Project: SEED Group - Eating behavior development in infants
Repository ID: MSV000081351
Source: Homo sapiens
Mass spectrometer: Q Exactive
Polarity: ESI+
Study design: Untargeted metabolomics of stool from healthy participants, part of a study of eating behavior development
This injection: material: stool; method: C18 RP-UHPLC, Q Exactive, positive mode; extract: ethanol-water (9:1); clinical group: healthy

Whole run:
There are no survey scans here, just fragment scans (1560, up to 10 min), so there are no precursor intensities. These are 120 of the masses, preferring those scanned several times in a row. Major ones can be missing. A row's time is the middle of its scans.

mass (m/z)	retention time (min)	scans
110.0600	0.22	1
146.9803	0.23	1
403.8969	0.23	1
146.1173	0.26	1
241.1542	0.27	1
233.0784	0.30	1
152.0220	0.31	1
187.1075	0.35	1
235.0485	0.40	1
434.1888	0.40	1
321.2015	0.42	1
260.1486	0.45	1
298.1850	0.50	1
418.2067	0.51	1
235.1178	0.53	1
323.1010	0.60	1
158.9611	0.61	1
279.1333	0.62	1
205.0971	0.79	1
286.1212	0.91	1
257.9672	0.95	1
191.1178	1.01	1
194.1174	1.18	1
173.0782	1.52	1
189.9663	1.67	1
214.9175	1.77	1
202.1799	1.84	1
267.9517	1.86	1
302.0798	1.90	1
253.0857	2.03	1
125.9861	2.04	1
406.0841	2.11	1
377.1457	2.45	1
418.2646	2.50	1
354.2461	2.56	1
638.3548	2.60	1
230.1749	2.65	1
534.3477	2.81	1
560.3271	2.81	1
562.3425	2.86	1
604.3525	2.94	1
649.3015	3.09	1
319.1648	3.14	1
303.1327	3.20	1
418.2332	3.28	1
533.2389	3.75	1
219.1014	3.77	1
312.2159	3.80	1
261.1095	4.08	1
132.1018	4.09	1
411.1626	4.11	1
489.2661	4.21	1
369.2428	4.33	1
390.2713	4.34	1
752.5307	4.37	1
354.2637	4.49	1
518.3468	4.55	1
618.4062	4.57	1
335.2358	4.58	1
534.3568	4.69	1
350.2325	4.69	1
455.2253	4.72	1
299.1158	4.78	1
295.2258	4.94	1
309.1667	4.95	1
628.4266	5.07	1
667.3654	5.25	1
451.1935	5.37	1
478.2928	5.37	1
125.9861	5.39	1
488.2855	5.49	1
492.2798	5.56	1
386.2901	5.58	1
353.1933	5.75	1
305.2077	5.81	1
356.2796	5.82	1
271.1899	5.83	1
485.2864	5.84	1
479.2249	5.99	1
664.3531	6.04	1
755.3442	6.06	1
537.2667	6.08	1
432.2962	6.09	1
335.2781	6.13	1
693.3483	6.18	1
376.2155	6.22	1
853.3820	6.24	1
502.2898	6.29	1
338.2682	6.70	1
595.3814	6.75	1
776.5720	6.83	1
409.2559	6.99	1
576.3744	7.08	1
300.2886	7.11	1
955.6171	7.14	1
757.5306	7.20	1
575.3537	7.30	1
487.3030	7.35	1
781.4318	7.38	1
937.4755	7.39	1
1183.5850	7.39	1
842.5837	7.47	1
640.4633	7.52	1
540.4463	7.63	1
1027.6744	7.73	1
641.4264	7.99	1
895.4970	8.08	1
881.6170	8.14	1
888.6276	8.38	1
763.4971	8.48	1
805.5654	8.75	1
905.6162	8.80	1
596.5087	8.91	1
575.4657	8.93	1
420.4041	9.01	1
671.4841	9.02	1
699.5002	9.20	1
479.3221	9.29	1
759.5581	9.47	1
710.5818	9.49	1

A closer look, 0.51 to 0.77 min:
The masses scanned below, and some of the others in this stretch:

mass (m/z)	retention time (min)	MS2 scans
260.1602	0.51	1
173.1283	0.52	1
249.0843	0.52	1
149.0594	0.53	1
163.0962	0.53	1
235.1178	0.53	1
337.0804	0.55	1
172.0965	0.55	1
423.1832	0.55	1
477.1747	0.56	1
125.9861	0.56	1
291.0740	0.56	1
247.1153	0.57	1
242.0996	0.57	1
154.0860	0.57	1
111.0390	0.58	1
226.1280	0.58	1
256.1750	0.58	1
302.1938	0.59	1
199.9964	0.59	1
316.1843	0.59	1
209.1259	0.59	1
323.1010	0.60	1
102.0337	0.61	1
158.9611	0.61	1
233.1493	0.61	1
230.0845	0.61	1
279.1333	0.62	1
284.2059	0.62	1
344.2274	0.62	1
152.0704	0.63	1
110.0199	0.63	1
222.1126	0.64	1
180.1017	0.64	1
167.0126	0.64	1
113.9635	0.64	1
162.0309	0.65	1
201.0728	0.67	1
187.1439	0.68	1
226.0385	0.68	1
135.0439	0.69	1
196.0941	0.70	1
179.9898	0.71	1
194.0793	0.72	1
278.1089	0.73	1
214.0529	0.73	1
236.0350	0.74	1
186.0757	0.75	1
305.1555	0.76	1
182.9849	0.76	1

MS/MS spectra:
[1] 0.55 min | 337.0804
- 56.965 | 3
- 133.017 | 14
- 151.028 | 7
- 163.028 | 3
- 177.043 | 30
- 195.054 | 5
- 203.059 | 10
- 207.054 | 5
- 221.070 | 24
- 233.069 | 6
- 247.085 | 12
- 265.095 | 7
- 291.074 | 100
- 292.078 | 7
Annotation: Reads as metal adduct ion. Estimated probability 0.57.

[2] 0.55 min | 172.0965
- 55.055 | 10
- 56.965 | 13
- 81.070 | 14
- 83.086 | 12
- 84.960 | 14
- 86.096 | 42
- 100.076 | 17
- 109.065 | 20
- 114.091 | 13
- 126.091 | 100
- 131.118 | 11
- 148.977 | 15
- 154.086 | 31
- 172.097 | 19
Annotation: Ion C8H14NO3+, likely [M+H]+ of C8H13NO3; structure open. Estimated probability 0.91.
Ranked candidates for C8H13NO3 [M+H]+: 2-hexenoylglycine, CCCC=CC(=O)C(N)C(=O)O: 7%; 8-oxoazocane-2-carboxylic acid, O=C1CCCCCC(C(=O)O)N1: 4%; none of these: 89%
Assigned peaks: m/z 55.055 C4H7+ (loss of C4H7NO3); m/z 81.070 C6H9+ (loss of C2H5NO3); m/z 83.086 C6H11+ (loss of C2H3NO3); m/z 86.096 C5H12N+ (loss of C3H2O3); m/z 100.076 C5H10NO+ (loss of C3H4O2); m/z 109.065 C7H9O+ (loss of CH5NO2); m/z 114.091 C6H12NO+ (loss of C2H2O2); m/z 126.091 C7H12NO+ (loss of CH2O2); m/z 154.086 C8H12NO2+ (loss of H2O); m/z 172.097 precursor

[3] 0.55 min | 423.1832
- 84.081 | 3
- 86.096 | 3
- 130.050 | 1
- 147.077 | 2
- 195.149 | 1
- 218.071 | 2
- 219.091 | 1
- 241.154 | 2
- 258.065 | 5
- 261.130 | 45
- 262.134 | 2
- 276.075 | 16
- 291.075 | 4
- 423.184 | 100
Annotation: Ion C16H32NaO11+, likely [M+Na]+ of C16H32O11; structure open. This ion alone may not settle the call. Estimated probability 0.85.
Assigned peaks: m/z 261.130 C10H22NaO6+ (loss of C6H10O5); m/z 423.184 precursor

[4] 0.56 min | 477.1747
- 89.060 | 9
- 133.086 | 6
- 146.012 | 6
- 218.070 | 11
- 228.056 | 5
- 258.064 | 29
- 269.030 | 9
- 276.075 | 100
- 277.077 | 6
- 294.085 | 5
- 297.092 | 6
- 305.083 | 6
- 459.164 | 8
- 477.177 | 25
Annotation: By mass alone: 89.060 C4H9O2+.

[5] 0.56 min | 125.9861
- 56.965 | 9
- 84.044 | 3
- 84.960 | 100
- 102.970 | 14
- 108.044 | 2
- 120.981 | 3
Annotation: Likely calcium adduct ion: CaC3H4NO2+. Estimated probability 0.65.

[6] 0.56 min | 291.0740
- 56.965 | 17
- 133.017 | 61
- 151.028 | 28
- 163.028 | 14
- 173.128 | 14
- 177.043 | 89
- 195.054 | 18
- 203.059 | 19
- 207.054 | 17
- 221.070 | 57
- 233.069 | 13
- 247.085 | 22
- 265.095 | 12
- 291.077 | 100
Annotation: Likely calcium adduct ion: CaC10H19O7+. Estimated probability 0.53.

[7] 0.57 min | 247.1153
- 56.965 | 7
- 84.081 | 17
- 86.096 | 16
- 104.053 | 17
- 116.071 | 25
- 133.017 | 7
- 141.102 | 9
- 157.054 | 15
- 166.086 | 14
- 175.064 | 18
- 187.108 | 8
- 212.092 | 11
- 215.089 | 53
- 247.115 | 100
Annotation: Losses from the precursor: CH4O to 215.089. By mass alone: 141.102 C7H13N2O+, 116.071 C5H10NO2+, 86.096 C5H12N+, 84.081 C5H10N+. Often a marker: 86.096 (leucine or isoleucine immonium), 84.081 (lysine or pipecolate immonium); isomers are possible.

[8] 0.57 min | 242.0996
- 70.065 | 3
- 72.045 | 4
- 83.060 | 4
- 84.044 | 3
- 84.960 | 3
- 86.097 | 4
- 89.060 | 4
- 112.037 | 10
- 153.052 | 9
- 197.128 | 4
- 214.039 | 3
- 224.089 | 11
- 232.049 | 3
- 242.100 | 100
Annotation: Tentatively pantothenic acid, CC(C)(CO)C(O)C(=O)NCCC(=O)O (C9H17NO5, [M+Na]+). Estimated probability 0.56.
Ranked candidates for C9H17NO5 [M+Na]+: pantothenic acid, CC(C)(CO)C(O)C(=O)NCCC(=O)O: 56%; none of these: 44%
Assigned peaks: m/z 70.065 C4H8N+ (loss of C5H9NaO5); m/z 72.045 C3H6NO+ (loss of C6H11NaO4); m/z 84.044 C4H6NO+ (loss of C5H11NaO4); m/z 86.097 C5H12N+ (loss of C4H5NaO5); m/z 89.060 C4H9O2+ (loss of C5H8NNaO3); m/z 112.037 C3H7NNaO2+ (loss of C6H10O3); m/z 153.052 C6H10NaO3+ (loss of C3H7NO2); m/z 224.089 C9H15NNaO4+ (loss of H2O); m/z 242.100 precursor

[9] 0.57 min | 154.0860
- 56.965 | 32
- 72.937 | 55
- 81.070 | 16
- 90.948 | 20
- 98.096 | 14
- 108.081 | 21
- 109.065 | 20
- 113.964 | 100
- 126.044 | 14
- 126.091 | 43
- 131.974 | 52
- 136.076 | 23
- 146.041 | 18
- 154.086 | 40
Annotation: Comes out with scan 2, and together they fit one molecule, C8H13NO3, as [M+H]+ there and [M+H-H2O]+ here. That would make the ion C8H12NO2+.

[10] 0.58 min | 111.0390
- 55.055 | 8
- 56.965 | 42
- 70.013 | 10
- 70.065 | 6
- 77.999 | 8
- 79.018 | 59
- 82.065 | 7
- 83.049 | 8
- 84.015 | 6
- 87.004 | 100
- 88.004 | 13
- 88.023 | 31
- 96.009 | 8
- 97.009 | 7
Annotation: Unknown.

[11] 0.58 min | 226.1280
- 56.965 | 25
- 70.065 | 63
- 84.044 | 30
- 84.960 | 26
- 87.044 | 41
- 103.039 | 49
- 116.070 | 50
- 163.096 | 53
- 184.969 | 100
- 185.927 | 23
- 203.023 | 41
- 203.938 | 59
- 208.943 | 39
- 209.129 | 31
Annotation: Ion formula C8H20NO6+; adduct and structure open.

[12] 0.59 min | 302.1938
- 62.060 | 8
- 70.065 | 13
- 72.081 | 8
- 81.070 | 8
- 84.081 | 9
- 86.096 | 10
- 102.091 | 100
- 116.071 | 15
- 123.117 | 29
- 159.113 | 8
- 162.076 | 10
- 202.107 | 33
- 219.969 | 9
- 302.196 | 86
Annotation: Ion C15H28NO5+, likely [M+H]+ of C15H27NO5; structure open. Estimated probability 0.94.
Assigned peaks: m/z 62.060 C2H8NO+; m/z 70.065 C4H8N+; m/z 72.081 C4H10N+; m/z 81.070 C6H9+; m/z 84.081 C5H10N+; m/z 86.096 C5H12N+; m/z 102.091 C5H12NO+; m/z 116.071 C5H10NO2+ (loss of C10H18O3); m/z 123.117 C9H15+ (loss of C6H13NO5); m/z 162.076 C6H12NO4+ (loss of C9H16O); m/z 202.107 C9H16NO4+ (loss of C6H12O); m/z 302.196 precursor

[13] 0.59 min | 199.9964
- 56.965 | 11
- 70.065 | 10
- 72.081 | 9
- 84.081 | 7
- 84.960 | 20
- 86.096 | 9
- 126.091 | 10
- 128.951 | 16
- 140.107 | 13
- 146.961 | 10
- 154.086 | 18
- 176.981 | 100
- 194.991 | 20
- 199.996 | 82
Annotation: Reads as inorganic or metal-containing ion. Estimated probability 0.80.

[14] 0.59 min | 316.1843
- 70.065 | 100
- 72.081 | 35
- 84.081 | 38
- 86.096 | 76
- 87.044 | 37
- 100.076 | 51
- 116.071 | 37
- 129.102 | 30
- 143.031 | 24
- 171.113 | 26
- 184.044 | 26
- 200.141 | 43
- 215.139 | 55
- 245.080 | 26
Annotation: Best ion formula, uncertain: C14H26N3O5+. This scan alone may not settle the call. Estimated probability 0.64.
Assigned peaks: m/z 70.065 C4H8N+; m/z 72.081 C4H10N+; m/z 84.081 C5H10N+; m/z 86.096 C5H12N+; m/z 87.044 C4H7O2+; m/z 100.076 C5H10NO+; m/z 116.071 C5H10NO2+; m/z 129.102 C6H13N2O+ (loss of C8H13NO4); m/z 143.031 C4H5N3O3+•; m/z 171.113 C8H15N2O2+ (loss of C6H11NO3); m/z 215.139 C10H19N2O3+ (loss of C4H7NO2)

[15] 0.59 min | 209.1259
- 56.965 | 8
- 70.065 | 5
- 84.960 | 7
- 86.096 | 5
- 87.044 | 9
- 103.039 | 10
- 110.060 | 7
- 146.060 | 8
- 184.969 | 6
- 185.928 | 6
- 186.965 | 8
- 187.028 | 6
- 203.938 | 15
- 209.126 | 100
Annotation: Ion formula C9H18N2NaO2+; adduct and structure open. This ion alone may not settle the call.

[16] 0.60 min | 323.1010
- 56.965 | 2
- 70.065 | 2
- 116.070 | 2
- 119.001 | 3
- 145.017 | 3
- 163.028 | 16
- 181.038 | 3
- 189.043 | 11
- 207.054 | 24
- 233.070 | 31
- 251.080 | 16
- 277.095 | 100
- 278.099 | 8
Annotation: Reads as metal adduct ion. Estimated probability 0.51.

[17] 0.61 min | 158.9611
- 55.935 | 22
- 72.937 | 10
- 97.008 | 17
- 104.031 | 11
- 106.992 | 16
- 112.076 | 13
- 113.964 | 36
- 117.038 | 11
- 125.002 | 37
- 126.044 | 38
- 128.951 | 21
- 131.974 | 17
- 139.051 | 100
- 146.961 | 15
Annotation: Likely iron adduct ion: FeC3H5NO3+. Estimated probability 0.96.

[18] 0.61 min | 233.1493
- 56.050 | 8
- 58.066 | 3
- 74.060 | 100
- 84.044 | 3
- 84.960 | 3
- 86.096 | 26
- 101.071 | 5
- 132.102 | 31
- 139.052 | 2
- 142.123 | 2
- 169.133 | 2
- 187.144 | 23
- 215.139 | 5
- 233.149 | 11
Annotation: Ion C10H21N2O4+, likely [M+H]+ of C10H20N2O4; structure open. Estimated probability 0.99. Likely class: Carboxylic acids and derivatives.
Assigned peaks: m/z 56.050 C3H6N+ (loss of C7H15NO4); m/z 74.060 C3H8NO+ (loss of C7H13NO3); m/z 86.096 C5H12N+ (loss of C5H9NO4); m/z 101.071 C4H9N2O+ (loss of C6H12O3); m/z 132.102 C6H14NO2+ (loss of C4H7NO2); m/z 187.144 C9H19N2O2+ (loss of CH2O2); m/z 215.139 C10H19N2O3+ (loss of H2O); m/z 233.149 precursor

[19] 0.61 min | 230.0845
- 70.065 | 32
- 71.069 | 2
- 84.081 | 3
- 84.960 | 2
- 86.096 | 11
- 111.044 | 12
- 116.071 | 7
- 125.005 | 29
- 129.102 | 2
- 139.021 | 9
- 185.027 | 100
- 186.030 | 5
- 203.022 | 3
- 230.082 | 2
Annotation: Best ion formula, uncertain: C10H16NO3S+. Estimated probability 0.55.
Ranked candidates for C10H15NO3S [M+H]+: CN(C)Cc1ccc(CSCC(=O)O)o1: 32%; none of these: 68%
Assigned peaks: m/z 70.065 C4H8N+ (loss of C6H8O3S); m/z 86.096 C5H12N+ (loss of C5H4O3S); m/z 111.044 C6H7O2+ (loss of C4H9NOS); m/z 116.071 C5H10NO2+ (loss of C5H6OS); m/z 125.005 C6H5OS+ (loss of C4H11NO2); m/z 139.021 C7H7OS+ (loss of C3H9NO2); m/z 185.027 C8H9O3S+ (loss of C2H7N); m/z 230.082 precursor

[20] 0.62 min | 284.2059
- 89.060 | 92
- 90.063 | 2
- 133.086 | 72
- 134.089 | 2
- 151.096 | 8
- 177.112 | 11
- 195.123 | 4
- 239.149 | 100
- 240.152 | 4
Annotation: Tentatively 3,6,9,12,15-Pentaoxaheptadecan-1-ol, CCOCCOCCOCCOCCOCCO (C12H26O6, [M+NH4]+). Estimated probability 0.55.
Ranked candidates for C12H26O6 [M+NH4]+: 3,6,9,12,15-Pentaoxaheptadecan-1-ol, CCOCCOCCOCCOCCOCCO: 55%; none of these: 45%
Assigned peaks: m/z 89.060 C4H9O2+; m/z 151.096 C6H15O4+ (loss of C6H15NO2); m/z 195.123 C8H19O5+ (loss of C4H11NO); m/z 239.149 C10H23O6+ (loss of C2H7N)

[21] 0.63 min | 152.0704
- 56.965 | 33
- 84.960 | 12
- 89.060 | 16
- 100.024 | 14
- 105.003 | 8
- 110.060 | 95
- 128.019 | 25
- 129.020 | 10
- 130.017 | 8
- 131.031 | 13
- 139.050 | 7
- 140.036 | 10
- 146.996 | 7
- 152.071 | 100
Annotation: Ion C8H10NO2+, likely [M+H]+ of C8H9NO2; structure open.

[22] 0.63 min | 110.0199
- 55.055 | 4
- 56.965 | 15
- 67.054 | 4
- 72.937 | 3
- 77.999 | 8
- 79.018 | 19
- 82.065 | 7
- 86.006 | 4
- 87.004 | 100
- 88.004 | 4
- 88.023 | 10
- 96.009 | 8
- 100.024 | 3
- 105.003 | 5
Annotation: Reads as inorganic or metal-containing ion. This scan alone may not settle the call. Estimated probability 0.89.

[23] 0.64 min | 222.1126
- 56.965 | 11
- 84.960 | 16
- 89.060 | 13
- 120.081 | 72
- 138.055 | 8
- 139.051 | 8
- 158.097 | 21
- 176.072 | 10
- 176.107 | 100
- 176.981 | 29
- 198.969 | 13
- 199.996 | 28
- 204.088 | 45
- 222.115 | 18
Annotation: Ion C12H16NO3+, likely [M+H]+ of C12H15NO3; structure open. Estimated probability 0.97.
Assigned peaks: m/z 120.081 C8H10N+ (loss of C4H6O3); m/z 138.055 C7H8NO2+ (loss of C5H8O); m/z 158.097 C11H12N+ (loss of CH2O2 + H2O); m/z 176.107 C11H14NO+ (loss of CH2O2)

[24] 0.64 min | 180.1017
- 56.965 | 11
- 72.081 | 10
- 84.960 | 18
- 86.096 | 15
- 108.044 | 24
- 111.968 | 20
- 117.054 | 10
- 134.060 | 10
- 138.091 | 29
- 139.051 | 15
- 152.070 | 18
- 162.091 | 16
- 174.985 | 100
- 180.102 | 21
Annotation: Ion C10H14NO2+, likely [M+H]+ of C10H13NO2; structure open. Some main peaks are unassigned, so the spectrum may be mixed.

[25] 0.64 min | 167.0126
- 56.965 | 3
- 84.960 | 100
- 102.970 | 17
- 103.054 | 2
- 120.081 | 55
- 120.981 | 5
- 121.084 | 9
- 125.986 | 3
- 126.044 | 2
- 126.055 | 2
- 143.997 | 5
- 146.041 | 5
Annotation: Likely calcium adduct ion: CaC5H7N2O2+. Estimated probability 0.86.

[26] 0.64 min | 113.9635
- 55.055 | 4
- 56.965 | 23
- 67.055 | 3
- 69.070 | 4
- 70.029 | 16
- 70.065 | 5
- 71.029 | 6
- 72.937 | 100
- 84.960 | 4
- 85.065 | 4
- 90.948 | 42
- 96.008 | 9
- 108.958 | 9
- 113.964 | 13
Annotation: Likely iron adduct ion: FeC2H4NO+. Estimated probability 0.97.

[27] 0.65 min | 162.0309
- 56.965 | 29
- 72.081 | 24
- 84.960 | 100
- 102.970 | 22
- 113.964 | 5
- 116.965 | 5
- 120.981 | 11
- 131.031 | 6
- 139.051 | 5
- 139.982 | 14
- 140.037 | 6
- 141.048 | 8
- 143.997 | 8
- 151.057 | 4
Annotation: Likely calcium adduct ion: CaC3H10N2O3+. Estimated probability 0.69.

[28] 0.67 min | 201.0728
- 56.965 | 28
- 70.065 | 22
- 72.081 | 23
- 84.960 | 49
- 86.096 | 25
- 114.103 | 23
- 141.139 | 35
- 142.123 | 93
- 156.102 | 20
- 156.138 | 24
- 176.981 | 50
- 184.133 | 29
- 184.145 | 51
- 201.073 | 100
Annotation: No annotation.

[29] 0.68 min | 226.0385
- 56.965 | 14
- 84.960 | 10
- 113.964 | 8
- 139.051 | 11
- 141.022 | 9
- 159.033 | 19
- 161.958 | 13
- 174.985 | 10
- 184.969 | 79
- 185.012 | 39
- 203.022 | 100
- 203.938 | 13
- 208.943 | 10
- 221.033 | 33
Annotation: Reads as metal adduct ion. Estimated probability 0.54.

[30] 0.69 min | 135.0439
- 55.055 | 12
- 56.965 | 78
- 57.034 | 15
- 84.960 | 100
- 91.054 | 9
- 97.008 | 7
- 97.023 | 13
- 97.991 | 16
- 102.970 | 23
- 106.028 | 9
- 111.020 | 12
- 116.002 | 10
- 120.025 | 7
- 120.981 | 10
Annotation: Best ion formula, uncertain: C8H7O2+. This scan alone may not settle the call. Some main peaks are unassigned, so the spectrum may be mixed.

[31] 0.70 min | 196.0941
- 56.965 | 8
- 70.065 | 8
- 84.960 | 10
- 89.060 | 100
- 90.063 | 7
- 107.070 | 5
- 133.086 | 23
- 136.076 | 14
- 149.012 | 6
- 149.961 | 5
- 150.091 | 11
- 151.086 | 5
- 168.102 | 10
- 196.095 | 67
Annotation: Ion C8H15NNaO3+, likely [M+Na]+ of C8H15NO3; structure open. This ion alone may not settle the call. Estimated probability 0.90.
Assigned peaks: m/z 70.065 C4H8N+ (loss of C4H7NaO3); m/z 89.060 C4H9O2+ (loss of C4H6NNaO); m/z 107.070 C4H11O3+ (loss of C4H4NNa); m/z 136.076 C8H10NO+; m/z 196.095 precursor

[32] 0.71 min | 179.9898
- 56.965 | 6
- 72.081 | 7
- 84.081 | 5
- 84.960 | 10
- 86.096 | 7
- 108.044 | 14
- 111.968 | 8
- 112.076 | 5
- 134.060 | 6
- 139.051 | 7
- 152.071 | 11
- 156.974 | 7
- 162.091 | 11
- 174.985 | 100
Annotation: Reads as inorganic or metal-containing ion. This scan alone may not settle the call. Estimated probability 0.78.

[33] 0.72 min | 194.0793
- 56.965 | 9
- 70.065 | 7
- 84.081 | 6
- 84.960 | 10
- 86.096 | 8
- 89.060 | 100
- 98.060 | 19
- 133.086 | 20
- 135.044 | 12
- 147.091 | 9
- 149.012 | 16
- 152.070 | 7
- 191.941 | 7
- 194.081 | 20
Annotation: Best ion formula, uncertain: C8H13NNaO3+. This ion alone may not settle the call. Estimated probability 0.58.
Assigned peaks: m/z 70.065 C4H8N+ (loss of C4H5NaO3); m/z 84.081 C5H10N+ (loss of C3H3NaO3); m/z 86.096 C5H12N+ (loss of C3HNaO3); m/z 89.060 C4H9O2+ (loss of C4H4NNaO); m/z 98.060 C5H8NO+ (loss of C3H5NaO2); m/z 135.044 C8H7O2+; m/z 152.070 C8H10NO2+; m/z 194.081 precursor

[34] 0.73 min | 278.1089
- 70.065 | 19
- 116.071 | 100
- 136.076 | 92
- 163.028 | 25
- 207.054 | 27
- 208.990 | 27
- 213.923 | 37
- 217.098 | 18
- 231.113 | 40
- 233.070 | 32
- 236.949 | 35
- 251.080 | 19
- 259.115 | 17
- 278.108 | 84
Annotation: By mass alone: 70.065 C4H8N+. Often a marker: 70.065 (proline immonium); isomers are possible.

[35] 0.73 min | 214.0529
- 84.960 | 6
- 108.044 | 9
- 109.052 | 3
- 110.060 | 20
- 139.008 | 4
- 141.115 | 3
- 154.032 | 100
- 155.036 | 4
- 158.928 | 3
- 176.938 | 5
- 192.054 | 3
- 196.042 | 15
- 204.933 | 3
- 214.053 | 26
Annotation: Tentatively N-(4-hydroxy-3-methylsulfinylphenyl)acetamide, CC(=O)Nc1ccc(O)c(S(C)=O)c1 (C9H11NO3S, [M+H]+). Estimated probability 0.65.
Ranked candidates for C9H11NO3S [M+H]+: N-(4-hydroxy-3-methylsulfinylphenyl)acetamide, CC(=O)Nc1ccc(O)c(S(C)=O)c1: 65%; none of these: 35%
Assigned peaks: m/z 108.044 C6H6NO+ (loss of C3H6O2S); m/z 110.060 C6H8NO+ (loss of C3H4O2S); m/z 154.032 C7H8NOS+ (loss of C2H4O2); m/z 196.042 C9H10NO2S+ (loss of H2O); m/z 214.053 precursor

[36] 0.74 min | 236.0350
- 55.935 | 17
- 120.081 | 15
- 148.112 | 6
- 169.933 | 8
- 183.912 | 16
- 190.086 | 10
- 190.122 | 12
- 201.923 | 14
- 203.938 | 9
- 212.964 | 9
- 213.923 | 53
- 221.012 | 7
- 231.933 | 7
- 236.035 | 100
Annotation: Comes out with scan 35, and the two masses fit one molecule, C9H11NO3S, as [M+H]+ there and [M+Na]+ here. The ion is then C9H11NNaO3S+.

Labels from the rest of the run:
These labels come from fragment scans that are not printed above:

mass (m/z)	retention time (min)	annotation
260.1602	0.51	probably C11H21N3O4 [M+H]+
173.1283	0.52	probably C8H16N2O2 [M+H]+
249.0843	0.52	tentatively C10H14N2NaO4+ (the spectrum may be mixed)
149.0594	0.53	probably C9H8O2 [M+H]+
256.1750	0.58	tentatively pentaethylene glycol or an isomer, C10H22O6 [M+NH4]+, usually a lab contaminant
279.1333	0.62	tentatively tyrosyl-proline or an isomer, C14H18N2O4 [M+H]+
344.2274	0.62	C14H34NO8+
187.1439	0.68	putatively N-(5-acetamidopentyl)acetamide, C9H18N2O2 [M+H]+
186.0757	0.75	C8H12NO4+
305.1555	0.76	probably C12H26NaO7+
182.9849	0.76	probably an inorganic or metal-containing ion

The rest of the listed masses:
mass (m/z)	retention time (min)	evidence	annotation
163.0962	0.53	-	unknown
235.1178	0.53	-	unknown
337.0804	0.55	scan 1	probably a metal adduct ion
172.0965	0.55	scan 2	probably C8H13NO3 [M+H]+
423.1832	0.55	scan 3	probably C16H32O11 [M+Na]+
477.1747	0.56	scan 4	unknown
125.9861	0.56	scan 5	probably a calcium adduct ion
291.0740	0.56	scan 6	probably a calcium adduct ion
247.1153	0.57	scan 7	unknown
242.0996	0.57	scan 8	tentatively pantothenic acid, C9H17NO5 [M+Na]+
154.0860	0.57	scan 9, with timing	probably [M+H-H2O]+ of the molecule that gives 172.0965 (C8H13NO3)
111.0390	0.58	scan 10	unknown
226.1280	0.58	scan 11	probably C8H20NO6+
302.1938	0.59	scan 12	probably C15H27NO5 [M+H]+
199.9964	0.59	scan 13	probably an inorganic or metal-containing ion
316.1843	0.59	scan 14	tentatively C14H26N3O5+
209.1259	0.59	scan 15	probably C9H18N2NaO2+
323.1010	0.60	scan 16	probably a metal adduct ion
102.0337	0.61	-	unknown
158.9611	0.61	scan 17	probably an iron adduct ion
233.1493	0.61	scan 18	probably C10H20N2O4 [M+H]+
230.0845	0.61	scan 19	tentatively C10H16NO3S+
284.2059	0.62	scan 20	tentatively 3,6,9,12,15-Pentaoxaheptadecan-1-ol, C12H26O6 [M+NH4]+, usually a lab contaminant
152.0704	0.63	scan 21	probably C8H9NO2 [M+H]+
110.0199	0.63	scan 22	probably an inorganic or metal-containing ion
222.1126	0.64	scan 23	probably C12H15NO3 [M+H]+
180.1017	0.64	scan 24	probably C10H13NO2 [M+H]+ (the spectrum may be mixed)
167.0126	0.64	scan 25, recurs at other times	probably a calcium adduct ion (perhaps background, or a peak's tail)
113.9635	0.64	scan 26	probably an iron adduct ion
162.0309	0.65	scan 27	probably a calcium adduct ion
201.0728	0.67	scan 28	unknown
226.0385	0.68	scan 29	probably a metal adduct ion
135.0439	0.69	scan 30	tentatively C8H7O2+ (the spectrum may be mixed)
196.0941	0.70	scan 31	probably C8H15NO3 [M+Na]+
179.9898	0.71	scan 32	probably an inorganic or metal-containing ion
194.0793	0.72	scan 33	tentatively C8H13NNaO3+
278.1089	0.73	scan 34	unknown
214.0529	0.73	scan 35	tentatively N-(4-hydroxy-3-methylsulfinylphenyl)acetamide, C9H11NO3S [M+H]+
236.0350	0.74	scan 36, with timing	probably [M+Na]+ of the molecule that gives 214.0529 (C9H11NO3S)

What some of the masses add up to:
- At 0.55 min, 2 masses probably come from one molecule, C8H13NO3: 172.0965 [M+H]+ and 154.0860 [M+H-H2O]+.
- At 0.73 min, 2 masses probably come from one molecule, tentatively N-(4-hydroxy-3-methylsulfinylphenyl)acetamide (C9H11NO3S): 214.0529 [M+H]+ and 236.0350 [M+Na]+.